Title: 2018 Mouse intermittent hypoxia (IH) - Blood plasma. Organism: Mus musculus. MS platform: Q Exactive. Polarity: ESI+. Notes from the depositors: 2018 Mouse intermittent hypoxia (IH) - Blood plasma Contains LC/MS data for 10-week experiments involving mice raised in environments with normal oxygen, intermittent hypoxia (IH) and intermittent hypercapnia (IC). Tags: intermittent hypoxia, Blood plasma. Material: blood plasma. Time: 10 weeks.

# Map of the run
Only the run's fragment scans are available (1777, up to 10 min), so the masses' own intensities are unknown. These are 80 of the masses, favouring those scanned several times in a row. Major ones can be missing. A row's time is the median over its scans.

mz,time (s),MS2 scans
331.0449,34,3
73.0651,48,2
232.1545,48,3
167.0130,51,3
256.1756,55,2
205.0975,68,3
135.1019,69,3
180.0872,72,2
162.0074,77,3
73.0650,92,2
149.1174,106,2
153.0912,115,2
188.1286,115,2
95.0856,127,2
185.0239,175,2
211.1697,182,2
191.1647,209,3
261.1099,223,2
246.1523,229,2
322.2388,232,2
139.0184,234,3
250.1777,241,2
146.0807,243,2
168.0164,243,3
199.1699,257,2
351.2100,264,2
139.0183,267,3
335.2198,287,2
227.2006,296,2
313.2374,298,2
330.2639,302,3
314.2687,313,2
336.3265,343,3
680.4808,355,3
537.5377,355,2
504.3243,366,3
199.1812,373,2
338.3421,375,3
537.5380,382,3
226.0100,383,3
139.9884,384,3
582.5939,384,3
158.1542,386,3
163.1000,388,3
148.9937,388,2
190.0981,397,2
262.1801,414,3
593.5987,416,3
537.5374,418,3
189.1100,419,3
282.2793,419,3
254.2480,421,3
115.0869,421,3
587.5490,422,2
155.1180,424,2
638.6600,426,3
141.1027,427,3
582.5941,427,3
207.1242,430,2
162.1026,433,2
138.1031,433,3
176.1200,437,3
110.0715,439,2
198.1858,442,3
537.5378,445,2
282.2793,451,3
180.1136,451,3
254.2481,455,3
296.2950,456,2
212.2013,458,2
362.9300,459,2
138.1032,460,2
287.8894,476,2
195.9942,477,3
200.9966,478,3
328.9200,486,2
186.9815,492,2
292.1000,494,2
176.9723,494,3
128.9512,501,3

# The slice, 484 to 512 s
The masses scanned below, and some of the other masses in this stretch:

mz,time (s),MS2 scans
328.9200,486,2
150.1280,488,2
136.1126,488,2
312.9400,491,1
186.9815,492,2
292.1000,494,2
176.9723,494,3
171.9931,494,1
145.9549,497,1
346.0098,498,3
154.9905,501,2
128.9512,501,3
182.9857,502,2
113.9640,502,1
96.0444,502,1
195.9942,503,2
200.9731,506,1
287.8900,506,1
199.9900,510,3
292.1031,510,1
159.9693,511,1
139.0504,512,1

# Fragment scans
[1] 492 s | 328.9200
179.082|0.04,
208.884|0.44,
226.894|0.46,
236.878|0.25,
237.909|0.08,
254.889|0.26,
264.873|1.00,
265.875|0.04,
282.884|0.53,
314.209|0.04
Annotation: Reads as inorganic or metal-containing ion. Confidence 0.80.

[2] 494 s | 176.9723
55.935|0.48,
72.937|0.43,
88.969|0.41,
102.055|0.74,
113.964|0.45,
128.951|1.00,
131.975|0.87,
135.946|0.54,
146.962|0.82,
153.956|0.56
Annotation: Reads as inorganic or metal-containing ion. Confidence 0.80.

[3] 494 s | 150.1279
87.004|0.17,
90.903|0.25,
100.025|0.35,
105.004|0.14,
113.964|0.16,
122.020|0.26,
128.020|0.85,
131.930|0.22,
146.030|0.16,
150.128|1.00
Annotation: Best ion formula, uncertain: C10H16N+. The call may need more than this one scan. Much of the strong signal is not assigned to this ion.

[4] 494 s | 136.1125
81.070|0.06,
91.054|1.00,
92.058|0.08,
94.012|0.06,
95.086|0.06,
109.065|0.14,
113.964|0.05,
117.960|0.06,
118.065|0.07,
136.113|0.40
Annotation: Assigned ions: 95.086 C7H11+, 91.054 C7H7+, 81.070 C6H9+. The ion is C9H14N+. Confidence 0.93.

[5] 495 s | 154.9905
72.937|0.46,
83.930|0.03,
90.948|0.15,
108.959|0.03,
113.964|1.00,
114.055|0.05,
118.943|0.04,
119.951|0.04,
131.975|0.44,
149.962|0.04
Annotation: Reads as inorganic or metal-containing ion. Confidence 0.80.

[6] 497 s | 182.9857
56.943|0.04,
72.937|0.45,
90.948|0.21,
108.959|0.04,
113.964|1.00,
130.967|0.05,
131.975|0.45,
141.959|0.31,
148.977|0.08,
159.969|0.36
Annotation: Reads as inorganic or metal-containing ion. Confidence 0.80.

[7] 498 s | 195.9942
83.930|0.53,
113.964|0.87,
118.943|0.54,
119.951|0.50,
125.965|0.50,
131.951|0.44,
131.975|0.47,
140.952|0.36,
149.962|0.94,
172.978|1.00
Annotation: Reads as inorganic or metal-containing ion. Confidence 0.80.

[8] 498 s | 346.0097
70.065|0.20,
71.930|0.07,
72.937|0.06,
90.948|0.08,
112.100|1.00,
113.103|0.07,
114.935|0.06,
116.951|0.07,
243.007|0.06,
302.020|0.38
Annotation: Losses from the precursor: CO2 to 302.020. Fragments with one fitting formula: 70.065 C4H8N+.

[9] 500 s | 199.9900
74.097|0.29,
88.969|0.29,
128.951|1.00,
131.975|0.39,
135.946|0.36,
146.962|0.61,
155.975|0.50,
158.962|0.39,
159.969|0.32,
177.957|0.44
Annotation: Reads as inorganic or metal-containing ion. Confidence 0.80.

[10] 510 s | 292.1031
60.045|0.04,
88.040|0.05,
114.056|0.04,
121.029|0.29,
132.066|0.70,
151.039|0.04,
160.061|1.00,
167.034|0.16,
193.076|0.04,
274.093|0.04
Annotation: Assigned product ions: 160.061 C6H10NO4+, 132.066 C5H10NO3+, 121.029 C7H5O2+. The ion is C11H18NO8+. Confidence 0.99.

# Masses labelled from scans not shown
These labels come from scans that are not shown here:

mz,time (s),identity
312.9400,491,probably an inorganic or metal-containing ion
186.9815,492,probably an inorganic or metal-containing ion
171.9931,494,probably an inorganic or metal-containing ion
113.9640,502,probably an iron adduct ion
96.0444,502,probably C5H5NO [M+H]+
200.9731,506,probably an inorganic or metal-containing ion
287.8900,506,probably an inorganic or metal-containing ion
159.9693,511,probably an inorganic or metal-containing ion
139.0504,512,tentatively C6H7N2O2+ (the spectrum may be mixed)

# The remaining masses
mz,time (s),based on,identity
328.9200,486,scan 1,probably an inorganic or metal-containing ion
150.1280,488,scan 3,tentatively C10H16N+ (the spectrum may be mixed)
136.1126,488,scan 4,C9H14N+
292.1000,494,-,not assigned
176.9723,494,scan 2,probably an inorganic or metal-containing ion
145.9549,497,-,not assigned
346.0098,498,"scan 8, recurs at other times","not assigned (perhaps background, or a peak's tail)"
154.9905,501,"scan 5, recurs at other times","probably an inorganic or metal-containing ion (perhaps background, or a peak's tail)"
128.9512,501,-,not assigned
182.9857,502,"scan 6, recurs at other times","probably an inorganic or metal-containing ion (perhaps background, or a peak's tail)"
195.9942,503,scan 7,probably an inorganic or metal-containing ion
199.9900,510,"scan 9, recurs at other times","probably an inorganic or metal-containing ion (perhaps background, or a peak's tail)"
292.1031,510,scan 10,C11H18NO8+